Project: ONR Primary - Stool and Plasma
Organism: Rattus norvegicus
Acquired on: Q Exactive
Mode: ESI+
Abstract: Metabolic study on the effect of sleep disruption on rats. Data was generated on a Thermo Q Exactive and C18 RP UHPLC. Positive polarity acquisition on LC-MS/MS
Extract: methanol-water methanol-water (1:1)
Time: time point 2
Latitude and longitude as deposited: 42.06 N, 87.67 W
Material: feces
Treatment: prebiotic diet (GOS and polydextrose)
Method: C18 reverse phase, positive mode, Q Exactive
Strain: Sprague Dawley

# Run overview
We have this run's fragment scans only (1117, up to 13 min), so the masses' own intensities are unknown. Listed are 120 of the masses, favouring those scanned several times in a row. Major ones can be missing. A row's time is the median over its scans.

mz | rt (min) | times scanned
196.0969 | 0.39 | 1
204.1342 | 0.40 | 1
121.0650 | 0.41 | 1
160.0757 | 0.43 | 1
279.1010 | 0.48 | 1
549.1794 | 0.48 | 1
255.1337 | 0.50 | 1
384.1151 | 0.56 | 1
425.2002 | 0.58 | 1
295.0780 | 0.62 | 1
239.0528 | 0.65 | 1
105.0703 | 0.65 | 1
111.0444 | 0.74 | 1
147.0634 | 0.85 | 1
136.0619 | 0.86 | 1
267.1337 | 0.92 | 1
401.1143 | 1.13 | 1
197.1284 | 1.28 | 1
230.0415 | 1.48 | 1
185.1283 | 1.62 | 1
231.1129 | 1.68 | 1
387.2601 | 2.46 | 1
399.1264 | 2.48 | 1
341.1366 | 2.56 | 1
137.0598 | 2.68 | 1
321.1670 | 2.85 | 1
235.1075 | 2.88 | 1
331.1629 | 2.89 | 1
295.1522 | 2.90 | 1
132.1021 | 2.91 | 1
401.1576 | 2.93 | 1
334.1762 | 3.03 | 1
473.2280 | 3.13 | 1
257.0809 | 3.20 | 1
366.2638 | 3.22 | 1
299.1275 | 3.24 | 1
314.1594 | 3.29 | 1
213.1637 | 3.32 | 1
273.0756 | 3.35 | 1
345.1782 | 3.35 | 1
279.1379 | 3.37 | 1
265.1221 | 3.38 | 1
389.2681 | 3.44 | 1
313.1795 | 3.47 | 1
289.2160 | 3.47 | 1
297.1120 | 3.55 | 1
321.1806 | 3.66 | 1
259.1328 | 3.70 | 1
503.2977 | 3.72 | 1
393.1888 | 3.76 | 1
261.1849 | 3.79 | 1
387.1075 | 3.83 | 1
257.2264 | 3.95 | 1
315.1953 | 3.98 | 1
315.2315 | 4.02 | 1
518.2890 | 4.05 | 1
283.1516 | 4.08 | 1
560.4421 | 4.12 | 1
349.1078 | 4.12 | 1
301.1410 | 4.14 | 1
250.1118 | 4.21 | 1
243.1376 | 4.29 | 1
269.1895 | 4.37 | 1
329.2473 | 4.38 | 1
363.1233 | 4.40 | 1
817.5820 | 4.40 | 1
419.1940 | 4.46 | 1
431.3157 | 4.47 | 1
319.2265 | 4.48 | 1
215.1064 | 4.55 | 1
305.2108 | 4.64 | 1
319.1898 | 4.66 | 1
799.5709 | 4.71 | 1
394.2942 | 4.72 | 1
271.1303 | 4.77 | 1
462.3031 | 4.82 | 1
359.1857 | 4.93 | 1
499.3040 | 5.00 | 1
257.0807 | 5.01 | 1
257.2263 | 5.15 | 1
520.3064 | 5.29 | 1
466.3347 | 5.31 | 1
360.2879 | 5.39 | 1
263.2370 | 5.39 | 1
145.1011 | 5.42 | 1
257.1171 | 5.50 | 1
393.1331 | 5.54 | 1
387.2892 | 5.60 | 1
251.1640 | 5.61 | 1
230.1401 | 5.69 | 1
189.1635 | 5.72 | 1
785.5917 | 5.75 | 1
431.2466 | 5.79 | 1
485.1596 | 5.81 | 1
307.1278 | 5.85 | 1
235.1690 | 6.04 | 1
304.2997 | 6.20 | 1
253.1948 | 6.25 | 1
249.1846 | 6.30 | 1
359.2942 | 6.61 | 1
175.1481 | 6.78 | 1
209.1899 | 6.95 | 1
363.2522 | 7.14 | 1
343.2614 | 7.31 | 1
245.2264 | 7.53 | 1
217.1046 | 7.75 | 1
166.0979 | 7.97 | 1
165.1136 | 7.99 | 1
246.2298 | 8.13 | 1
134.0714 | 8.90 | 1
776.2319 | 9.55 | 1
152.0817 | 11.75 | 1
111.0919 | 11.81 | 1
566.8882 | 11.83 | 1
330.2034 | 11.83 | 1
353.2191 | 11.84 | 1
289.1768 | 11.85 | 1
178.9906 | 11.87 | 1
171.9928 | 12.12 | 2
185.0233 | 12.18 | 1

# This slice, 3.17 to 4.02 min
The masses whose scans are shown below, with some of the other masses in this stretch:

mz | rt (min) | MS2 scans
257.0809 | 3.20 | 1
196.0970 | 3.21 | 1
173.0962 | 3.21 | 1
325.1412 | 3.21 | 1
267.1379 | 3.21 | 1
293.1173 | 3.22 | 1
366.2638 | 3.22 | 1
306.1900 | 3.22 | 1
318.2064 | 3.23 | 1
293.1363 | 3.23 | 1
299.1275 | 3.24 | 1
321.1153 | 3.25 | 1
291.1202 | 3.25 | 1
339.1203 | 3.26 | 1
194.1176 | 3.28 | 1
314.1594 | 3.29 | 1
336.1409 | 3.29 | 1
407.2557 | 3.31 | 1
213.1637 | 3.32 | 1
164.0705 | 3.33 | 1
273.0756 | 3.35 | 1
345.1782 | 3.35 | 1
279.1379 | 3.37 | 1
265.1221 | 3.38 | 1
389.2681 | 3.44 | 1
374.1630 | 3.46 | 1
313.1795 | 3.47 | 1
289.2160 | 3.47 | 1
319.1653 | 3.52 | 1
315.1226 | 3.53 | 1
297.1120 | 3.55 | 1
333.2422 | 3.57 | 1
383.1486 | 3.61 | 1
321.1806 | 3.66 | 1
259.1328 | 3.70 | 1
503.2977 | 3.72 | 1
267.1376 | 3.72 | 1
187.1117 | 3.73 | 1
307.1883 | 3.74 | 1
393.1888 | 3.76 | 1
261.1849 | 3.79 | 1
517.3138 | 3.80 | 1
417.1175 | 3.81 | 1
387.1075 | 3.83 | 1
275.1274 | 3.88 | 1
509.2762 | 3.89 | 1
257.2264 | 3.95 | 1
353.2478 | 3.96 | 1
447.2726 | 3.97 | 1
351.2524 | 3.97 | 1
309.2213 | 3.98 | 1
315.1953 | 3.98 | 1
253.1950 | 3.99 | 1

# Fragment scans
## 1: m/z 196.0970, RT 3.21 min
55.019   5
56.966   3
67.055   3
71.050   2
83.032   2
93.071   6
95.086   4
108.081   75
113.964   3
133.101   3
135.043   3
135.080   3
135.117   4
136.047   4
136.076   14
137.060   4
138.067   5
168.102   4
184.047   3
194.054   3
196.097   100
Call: Likely formula C10H13NO3 ([M+H]+, ion C10H14NO3+). (p = 0.80).
Peak formulas, by exact mass:
  196.097: C10H14NO3+ (precursor)
  168.102: C9H14NO2+ loss of CO
  137.060: C8H9O2+ loss of C2H5NO
  136.076: C8H10NO+ loss of C2H4O2
  135.080: C9H11O+ loss of CH3NO2
  108.081: C7H10N+ loss of C3H4O3
  95.086: C7H11+ loss of C3H3NO3
  93.071: C7H9+ loss of C3H5NO3
  67.055: C5H7+ loss of C5H7NO3
  55.019: C3H3O+ loss of C7H11NO2
Candidates for C10H13NO3 [M+H]+, with the chance of each:
  3-(5-formyl-2,4-dimethyl-1H-pyrrol-3-yl)propanoic acid, Cc1[nH]c(C=O)c(C)c1CCC(=O)O 0.50
  methyl 3-(2-formyl-4-methyl-1H-pyrrol-3-yl)propanoate, COC(=O)CCc1c(C)c[nH]c1C=O 0.07
  3-(4-ethyl-5-formyl-1H-pyrrol-3-yl)propanoic acid, CCc1c(CCC(=O)O)c[nH]c1C=O 0.06
  something else 0.37

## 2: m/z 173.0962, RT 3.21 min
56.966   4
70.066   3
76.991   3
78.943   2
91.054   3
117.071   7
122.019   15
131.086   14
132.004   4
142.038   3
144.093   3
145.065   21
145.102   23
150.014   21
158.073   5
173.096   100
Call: Precursor loses CO to 145.102, C2H4 to 145.065, C2H2O to 131.086. Fragments with one fitting formula: 145.102 C11H13+, 131.086 C10H11+, 117.071 C9H9+, 91.054 C7H7+. Often a marker: 91.054 (benzyl or tropylium); isomers are possible. No confident formula. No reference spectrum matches.

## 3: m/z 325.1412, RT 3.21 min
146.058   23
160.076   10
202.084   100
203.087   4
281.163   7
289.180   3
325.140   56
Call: Formula candidates: C13H26O7P+, score 0.37. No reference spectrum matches.

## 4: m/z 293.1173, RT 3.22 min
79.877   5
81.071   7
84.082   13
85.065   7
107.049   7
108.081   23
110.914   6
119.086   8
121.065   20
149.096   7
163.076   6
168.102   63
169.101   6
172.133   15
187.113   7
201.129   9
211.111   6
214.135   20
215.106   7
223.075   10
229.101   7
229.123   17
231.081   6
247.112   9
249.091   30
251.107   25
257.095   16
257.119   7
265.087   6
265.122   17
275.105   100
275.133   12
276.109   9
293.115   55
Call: Precursor loses CO to 265.122, C2H2O to 251.107. Fragments with one fitting formula: 169.101 C13H13+, 121.065 C8H9O+, 119.086 C9H11+, 108.081 C7H10N+, 107.049 C7H7O+, 85.065 C5H9O+, 81.071 C6H9+. No confident formula. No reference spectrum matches.

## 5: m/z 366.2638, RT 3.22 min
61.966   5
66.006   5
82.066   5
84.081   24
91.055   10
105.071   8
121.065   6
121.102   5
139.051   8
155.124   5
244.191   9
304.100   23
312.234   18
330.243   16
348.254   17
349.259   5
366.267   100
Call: Precursor loses H2O to 348.254, 2 H2O to 330.243, 3 H2O to 312.234. Fragments with one fitting formula: 139.051 C6H7N2O2+, 121.102 C9H13+, 121.065 C8H9O+, 105.071 C8H9+, 91.055 C7H7+, 84.081 C5H10N+, 82.066 C5H8N+. Often a marker: 91.055 (benzyl or tropylium), 84.081 (lysine or pipecolate immonium); isomers are possible. No confident formula. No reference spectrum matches.

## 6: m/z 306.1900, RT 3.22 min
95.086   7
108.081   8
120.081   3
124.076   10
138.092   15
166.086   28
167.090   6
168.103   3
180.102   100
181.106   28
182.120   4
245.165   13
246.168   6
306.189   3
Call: Fragments with one fitting formula: 138.092 C8H12NO+, 124.076 C7H10NO+, 108.081 C7H10N+, 95.086 C7H11+. No confident formula. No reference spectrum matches.

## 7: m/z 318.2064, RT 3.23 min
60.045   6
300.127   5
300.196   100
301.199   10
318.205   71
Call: Precursor loses H2O to 300.196. Formula candidates: C19H28NO3+, score 0.95. Top candidate: [M+H]+ of C19H27NO3. Assuming C19H28NO3+: assigned product ions: 300.196 C19H26NO2+, 60.045 C2H6NO+. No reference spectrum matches.

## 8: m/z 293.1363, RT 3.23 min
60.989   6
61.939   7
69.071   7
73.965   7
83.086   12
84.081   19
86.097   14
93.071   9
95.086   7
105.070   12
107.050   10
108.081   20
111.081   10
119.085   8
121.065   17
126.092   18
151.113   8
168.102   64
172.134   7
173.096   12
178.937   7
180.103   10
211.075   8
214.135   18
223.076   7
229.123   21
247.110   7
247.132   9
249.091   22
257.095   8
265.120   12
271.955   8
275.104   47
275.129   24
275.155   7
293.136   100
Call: Precursor loses CH2O2 to 247.132. Fragments with one fitting formula: 172.134 C9H18NO2+, 151.113 C10H15O+, 126.092 C7H12NO+, 121.065 C8H9O+, 119.085 C9H11+, 111.081 C7H11O+, 108.081 C7H10N+, 107.050 C7H7O+, 105.070 C8H9+, 95.086 C7H11+, 86.097 C5H12N+, 84.081 C5H10N+, 83.086 C6H11+. Often a marker: 86.097 (leucine or isoleucine immonium), 84.081 (lysine or pipecolate immonium); isomers are possible. No confident formula. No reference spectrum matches.

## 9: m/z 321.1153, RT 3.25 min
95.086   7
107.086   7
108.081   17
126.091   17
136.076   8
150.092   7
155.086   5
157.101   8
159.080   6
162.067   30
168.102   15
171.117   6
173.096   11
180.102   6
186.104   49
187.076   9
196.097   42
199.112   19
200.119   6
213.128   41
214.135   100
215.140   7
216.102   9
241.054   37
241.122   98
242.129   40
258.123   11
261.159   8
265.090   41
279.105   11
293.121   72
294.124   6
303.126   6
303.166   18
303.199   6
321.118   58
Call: Precursor loses CO to 293.121, C2H2O to 279.105. Fragments with one fitting formula: 171.117 C13H15+, 157.101 C12H13+, 155.086 C12H11+, 136.076 C8H10NO+, 126.091 C7H12NO+, 108.081 C7H10N+, 107.086 C8H11+, 95.086 C7H11+. No confident formula. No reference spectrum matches.

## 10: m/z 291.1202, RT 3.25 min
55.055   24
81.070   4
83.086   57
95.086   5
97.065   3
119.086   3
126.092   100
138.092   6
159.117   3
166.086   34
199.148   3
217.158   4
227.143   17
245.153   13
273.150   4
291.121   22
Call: Tentative composition C14H20NaO5+. A better scan would help confirm this. Much of the strong signal is not assigned to this ion.

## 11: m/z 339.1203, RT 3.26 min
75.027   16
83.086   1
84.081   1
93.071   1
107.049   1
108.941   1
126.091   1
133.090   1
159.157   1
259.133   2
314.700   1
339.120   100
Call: The ion is C18H20NaO5+. Another ion of the same compound would help confirm this.

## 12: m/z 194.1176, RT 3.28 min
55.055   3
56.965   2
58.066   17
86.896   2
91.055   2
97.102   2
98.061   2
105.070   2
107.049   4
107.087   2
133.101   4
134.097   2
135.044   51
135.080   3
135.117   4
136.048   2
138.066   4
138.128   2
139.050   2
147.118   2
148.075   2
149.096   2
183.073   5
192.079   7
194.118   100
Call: Tentatively (4-carboxyphenyl)methyl-trimethylazanium, C[N+](C)(C)Cc1ccc(C(=O)O)cc1 (C11H16NO2, [M]+). (p = 0.52).
Peak formulas, by exact mass:
  194.118: C11H16NO2+ (precursor)
  135.117: C10H15+ loss of CHNO2
  135.080: C9H11O+ loss of C2H5NO
  135.044: C8H7O2+ loss of C3H9N
  134.097: C9H12N+ loss of C2H4O2
  133.101: C10H13+ loss of CH3NO2
  107.087: C8H11+ loss of C3H5NO2
  107.049: C7H7O+ loss of C4H9NO
  98.061: C5H8NO+ loss of C6H8O
  58.066: C3H8N+ loss of C8H8O2
  55.055: C4H7+ loss of C7H9NO2
Candidates for C11H16NO2 [M]+, with the chance of each:
  (4-carboxyphenyl)methyl-trimethylazanium, C[N+](C)(C)Cc1ccc(C(=O)O)cc1 0.52
  (3-carboxyphenyl)methyl-trimethylazanium, C[N+](C)(C)Cc1cccc(C(=O)O)c1 0.06
  something else 0.42

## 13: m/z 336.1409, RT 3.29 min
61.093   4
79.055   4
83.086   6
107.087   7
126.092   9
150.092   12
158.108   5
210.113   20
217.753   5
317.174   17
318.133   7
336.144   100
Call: Tentative composition C15H23NNaO6+. A better scan would help confirm this. (p = 0.79).
Peak formulas, by exact mass:
  336.144: C15H23NNaO6+ (precursor)
  318.133: C15H21NNaO5+ loss of H2O
  210.113: C11H16NO3+ loss of C4H7NaO3
  150.092: C9H12NO+ loss of C6H11NaO5
  126.092: C7H12NO+
  107.087: C8H11+
  83.086: C6H11+
  79.055: C6H7+

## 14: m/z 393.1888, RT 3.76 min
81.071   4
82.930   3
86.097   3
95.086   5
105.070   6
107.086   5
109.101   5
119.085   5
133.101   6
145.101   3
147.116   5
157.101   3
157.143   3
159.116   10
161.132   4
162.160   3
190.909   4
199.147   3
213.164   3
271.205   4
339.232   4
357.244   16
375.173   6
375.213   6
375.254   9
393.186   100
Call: Fragments with one fitting formula: 161.132 C12H17+, 145.101 C11H13+, 133.101 C10H13+, 109.101 C8H13+, 107.086 C8H11+, 105.070 C8H9+, 95.086 C7H11+, 86.097 C5H12N+, 81.071 C6H9+. Often a marker: 86.097 (leucine or isoleucine immonium); isomers are possible. No confident formula. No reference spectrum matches.

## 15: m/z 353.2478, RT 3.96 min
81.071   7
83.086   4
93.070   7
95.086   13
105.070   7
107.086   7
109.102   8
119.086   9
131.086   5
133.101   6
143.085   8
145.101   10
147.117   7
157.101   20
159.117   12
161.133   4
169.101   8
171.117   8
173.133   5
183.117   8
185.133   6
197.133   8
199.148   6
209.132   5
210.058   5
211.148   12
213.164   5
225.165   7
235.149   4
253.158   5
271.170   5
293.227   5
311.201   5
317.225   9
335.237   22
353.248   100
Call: The ion is C24H33O2+. (p = 0.99). Class: Steroids and steroid derivatives. Possibly formed in the source.
Peak formulas, by exact mass:
  353.248: C24H33O2+ (precursor)
  335.237: C24H31O+ loss of H2O
  311.201: C21H27O2+ loss of C3H6
  293.227: C22H29+ loss of C2H4O2
  271.170: C18H23O2+ loss of C6H10
  235.149: C18H19+ loss of C6H14O2
  225.165: C17H21+ loss of C7H12O2
  213.164: C16H21+ loss of C8H12O2
  211.148: C16H19+ loss of C8H14O2
  209.132: C16H17+ loss of C8H16O2
  199.148: C15H19+ loss of C9H14O2
  197.133: C15H17+ loss of C9H16O2
  185.133: C14H17+ loss of C10H16O2
  183.117: C14H15+ loss of C10H18O2
  173.133: C13H17+ loss of C11H16O2
  171.117: C13H15+ loss of C11H18O2
  169.101: C13H13+ loss of C11H20O2
  161.133: C12H17+ loss of C12H16O2
  159.117: C12H15+ loss of C12H18O2
  157.101: C12H13+ loss of C12H20O2
  147.117: C11H15+
  145.101: C11H13+
  143.085: C11H11+
  133.101: C10H13+
  131.086: C10H11+
  119.086: C9H11+
  109.102: C8H13+
  107.086: C8H11+
  105.070: C8H9+
  95.086: C7H11+
  93.070: C7H9+
  83.086: C6H11+
  81.071: C6H9+

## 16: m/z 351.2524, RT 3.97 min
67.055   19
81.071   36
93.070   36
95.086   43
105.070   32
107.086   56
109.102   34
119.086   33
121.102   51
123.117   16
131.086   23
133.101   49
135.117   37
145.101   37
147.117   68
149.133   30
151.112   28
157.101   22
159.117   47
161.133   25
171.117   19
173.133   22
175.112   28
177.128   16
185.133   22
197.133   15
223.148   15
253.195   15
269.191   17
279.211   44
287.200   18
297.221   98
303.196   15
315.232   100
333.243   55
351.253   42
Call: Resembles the [M+H-H2O]+ spectrum of aphidicolin (CC1(CO)C(O)CCC2(C)C1CCC1CC3CC12CCC3(O)CO, m/z 321.2424); the precursor differs by +CH2O. 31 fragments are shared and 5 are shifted. That gives C21H35O4+. The scaffold is a hypothesis.
Peak formulas, by exact mass:
  351.253: C21H35O4+ (precursor)
  333.243: C21H33O3+ loss of H2O
  315.232: C21H31O2+ loss of 2 H2O
  297.221: C21H29O+ loss of 3 H2O
  269.191: C19H25O+
  185.133: C14H17+
  177.128: C12H17O+ loss of C9H18O3
  175.112: C12H15O+ loss of C9H20O3
  173.133: C13H17+ loss of C8H18O4
  171.117: C13H15+
  161.133: C12H17+ loss of C9H18O4
  159.117: C12H15+ loss of C9H20O4
  157.101: C12H13+
  151.112: C10H15O+
  149.133: C11H17+
  147.117: C11H15+
  145.101: C11H13+
  135.117: C10H15+
  133.101: C10H13+
  131.086: C10H11+
  123.117: C9H15+
  121.102: C9H13+
  119.086: C9H11+
  109.102: C8H13+
  107.086: C8H11+
  105.070: C8H9+
  95.086: C7H11+
  93.070: C7H9+
  81.071: C6H9+
  67.055: C5H7+

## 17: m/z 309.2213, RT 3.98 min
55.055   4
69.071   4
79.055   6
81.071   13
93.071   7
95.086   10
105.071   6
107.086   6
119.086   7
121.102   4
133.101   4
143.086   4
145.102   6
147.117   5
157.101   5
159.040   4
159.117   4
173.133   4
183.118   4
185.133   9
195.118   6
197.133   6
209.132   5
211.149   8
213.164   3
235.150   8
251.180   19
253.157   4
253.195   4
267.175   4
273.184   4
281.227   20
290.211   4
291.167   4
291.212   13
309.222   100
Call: The ion is C22H29O+. (p = 0.94).
Peak formulas, by exact mass:
  309.222: C22H29O+ (precursor)
  291.212: C22H27+ loss of H2O
  281.227: C21H29+ loss of CO
  267.175: C19H23O+ loss of C3H6
  253.195: C19H25+ loss of C3H4O
  251.180: C19H23+ loss of C3H6O
  235.150: C18H19+ loss of C4H10O
  213.164: C16H21+ loss of C6H8O
  211.149: C16H19+ loss of C6H10O
  209.132: C16H17+ loss of C6H12O
  197.133: C15H17+ loss of C7H12O
  195.118: C15H15+ loss of C7H14O
  185.133: C14H17+ loss of C8H12O
  183.118: C14H15+ loss of C8H14O
  173.133: C13H17+ loss of C9H12O
  159.117: C12H15+ loss of C10H14O
  157.101: C12H13+ loss of C10H16O
  147.117: C11H15+ loss of C11H14O
  145.102: C11H13+ loss of C11H16O
  143.086: C11H11+ loss of C11H18O
  133.101: C10H13+ loss of C12H16O
  121.102: C9H13+ loss of C13H16O
  119.086: C9H11+ loss of C13H18O
  107.086: C8H11+
  105.071: C8H9+
  95.086: C7H11+
  93.071: C7H9+
  81.071: C6H9+
  79.055: C6H7+
  69.071: C5H9+
  55.055: C4H7+

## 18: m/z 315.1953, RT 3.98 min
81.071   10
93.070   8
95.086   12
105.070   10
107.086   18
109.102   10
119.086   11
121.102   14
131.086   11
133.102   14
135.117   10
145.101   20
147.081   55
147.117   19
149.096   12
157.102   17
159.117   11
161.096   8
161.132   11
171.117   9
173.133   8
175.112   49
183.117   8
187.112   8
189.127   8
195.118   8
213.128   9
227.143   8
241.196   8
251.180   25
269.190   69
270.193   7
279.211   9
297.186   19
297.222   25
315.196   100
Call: The ion is C20H27O3+. (p = 1.00).
Peak formulas, by exact mass:
  315.196: C20H27O3+ (precursor)
  297.186: C20H25O2+ loss of H2O
  269.190: C19H25O+ loss of CH2O2
  251.180: C19H23+ loss of CH2O2 + H2O
  241.196: C18H25+ loss of C2H2O3
  227.143: C16H19O+ loss of C4H8O2
  213.128: C15H17O+ loss of C5H10O2
  195.118: C15H15+ loss of C5H12O3
  189.127: C13H17O+ loss of C7H10O2
  187.112: C13H15O+ loss of C7H12O2
  183.117: C14H15+ loss of C6H12O3
  175.112: C12H15O+ loss of C8H12O2
  173.133: C13H17+ loss of C7H10O3
  171.117: C13H15+ loss of C7H12O3
  161.132: C12H17+ loss of C8H10O3
  161.096: C11H13O+ loss of C9H14O2
  159.117: C12H15+ loss of C8H12O3
  157.102: C12H13+ loss of C8H14O3
  149.096: C10H13O+ loss of C10H14O2
  147.117: C11H15+ loss of C9H12O3
  147.081: C10H11O+ loss of C10H16O2
  145.101: C11H13+ loss of C9H14O3
  135.117: C10H15+ loss of C10H12O3
  133.102: C10H13+ loss of C10H14O3
  131.086: C10H11+ loss of C10H16O3
  121.102: C9H13+ loss of C11H14O3
  119.086: C9H11+ loss of C11H16O3
  109.102: C8H13+
  107.086: C8H11+
  105.070: C8H9+
  95.086: C7H11+
  93.070: C7H9+
  81.071: C6H9+

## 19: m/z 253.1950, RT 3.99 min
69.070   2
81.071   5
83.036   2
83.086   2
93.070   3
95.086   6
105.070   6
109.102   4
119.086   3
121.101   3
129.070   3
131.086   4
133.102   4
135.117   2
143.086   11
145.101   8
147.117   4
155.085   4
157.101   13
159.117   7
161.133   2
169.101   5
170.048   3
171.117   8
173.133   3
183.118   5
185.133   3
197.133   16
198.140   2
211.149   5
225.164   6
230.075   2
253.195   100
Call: The ion is C19H25+. (p = 1.00).
Peak formulas, by exact mass:
  253.195: C19H25+ (precursor)
  225.164: C17H21+ loss of C2H4
  211.149: C16H19+ loss of C3H6
  198.140: C15H18+•
  197.133: C15H17+ loss of C4H8
  185.133: C14H17+ loss of C5H8
  183.118: C14H15+ loss of C5H10
  173.133: C13H17+ loss of C6H8
  171.117: C13H15+ loss of C6H10
  169.101: C13H13+ loss of C6H12
  161.133: C12H17+ loss of C7H8
  159.117: C12H15+ loss of C7H10
  157.101: C12H13+ loss of C7H12
  155.085: C12H11+ loss of C7H14
  147.117: C11H15+ loss of C8H10
  145.101: C11H13+ loss of C8H12
  143.086: C11H11+ loss of C8H14
  135.117: C10H15+ loss of C9H10
  133.102: C10H13+ loss of C9H12
  131.086: C10H11+ loss of C9H14
  129.070: C10H9+ loss of C9H16
  121.101: C9H13+ loss of C10H12
  119.086: C9H11+ loss of C10H14
  109.102: C8H13+ loss of C11H12
  105.070: C8H9+ loss of C11H16
  95.086: C7H11+ loss of C12H14
  93.070: C7H9+ loss of C12H16
  83.086: C6H11+ loss of C13H14
  81.071: C6H9+ loss of C13H16
  69.070: C5H9+ loss of C14H16

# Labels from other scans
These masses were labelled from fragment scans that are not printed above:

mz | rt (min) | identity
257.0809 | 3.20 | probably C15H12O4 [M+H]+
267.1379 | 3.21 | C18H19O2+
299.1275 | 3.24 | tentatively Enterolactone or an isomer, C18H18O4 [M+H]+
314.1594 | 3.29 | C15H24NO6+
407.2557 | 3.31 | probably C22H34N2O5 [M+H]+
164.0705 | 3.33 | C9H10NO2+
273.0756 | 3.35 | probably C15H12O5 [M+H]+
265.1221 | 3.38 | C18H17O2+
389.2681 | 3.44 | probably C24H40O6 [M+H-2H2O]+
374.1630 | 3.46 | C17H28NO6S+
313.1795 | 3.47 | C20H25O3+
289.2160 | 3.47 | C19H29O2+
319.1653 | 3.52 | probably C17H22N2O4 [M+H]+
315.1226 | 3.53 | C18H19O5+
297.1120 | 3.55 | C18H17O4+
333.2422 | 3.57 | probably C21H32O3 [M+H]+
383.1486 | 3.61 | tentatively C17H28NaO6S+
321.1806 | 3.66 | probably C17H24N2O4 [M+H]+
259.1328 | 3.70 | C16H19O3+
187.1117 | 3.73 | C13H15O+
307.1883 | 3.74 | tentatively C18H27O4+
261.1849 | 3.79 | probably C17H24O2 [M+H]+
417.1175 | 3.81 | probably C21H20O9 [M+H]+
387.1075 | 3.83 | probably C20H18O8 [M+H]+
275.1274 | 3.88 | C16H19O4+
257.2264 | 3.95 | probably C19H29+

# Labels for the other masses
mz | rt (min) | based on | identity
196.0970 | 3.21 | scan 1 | probably C10H13NO3 [M+H]+
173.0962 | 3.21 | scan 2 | unassigned
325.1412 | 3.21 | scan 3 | unassigned
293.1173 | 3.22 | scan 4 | unassigned
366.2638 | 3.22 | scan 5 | unassigned
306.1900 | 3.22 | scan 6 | unassigned
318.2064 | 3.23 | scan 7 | unassigned
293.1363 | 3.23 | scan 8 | unassigned
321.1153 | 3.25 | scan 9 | unassigned
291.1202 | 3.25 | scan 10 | tentatively C14H20NaO5+ (the spectrum may be mixed)
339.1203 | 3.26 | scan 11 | probably C18H20NaO5+
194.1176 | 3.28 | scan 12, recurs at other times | tentatively (4-carboxyphenyl)methyl-trimethylazanium, C11H16NO2 [M]+, usually a lab contaminant (perhaps background, or a peak's tail)
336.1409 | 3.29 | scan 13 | tentatively C15H23NNaO6+
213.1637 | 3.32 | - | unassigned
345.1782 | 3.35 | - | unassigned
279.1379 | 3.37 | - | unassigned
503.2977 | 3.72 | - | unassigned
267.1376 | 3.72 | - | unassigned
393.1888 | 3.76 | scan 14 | unassigned
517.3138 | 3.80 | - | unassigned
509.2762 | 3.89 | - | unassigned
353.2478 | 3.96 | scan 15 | C24H33O2+
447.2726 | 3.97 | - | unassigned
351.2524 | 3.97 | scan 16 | C21H35O4+
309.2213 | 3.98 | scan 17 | C22H29O+
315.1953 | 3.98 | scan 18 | C20H27O3+
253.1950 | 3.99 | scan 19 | C19H25+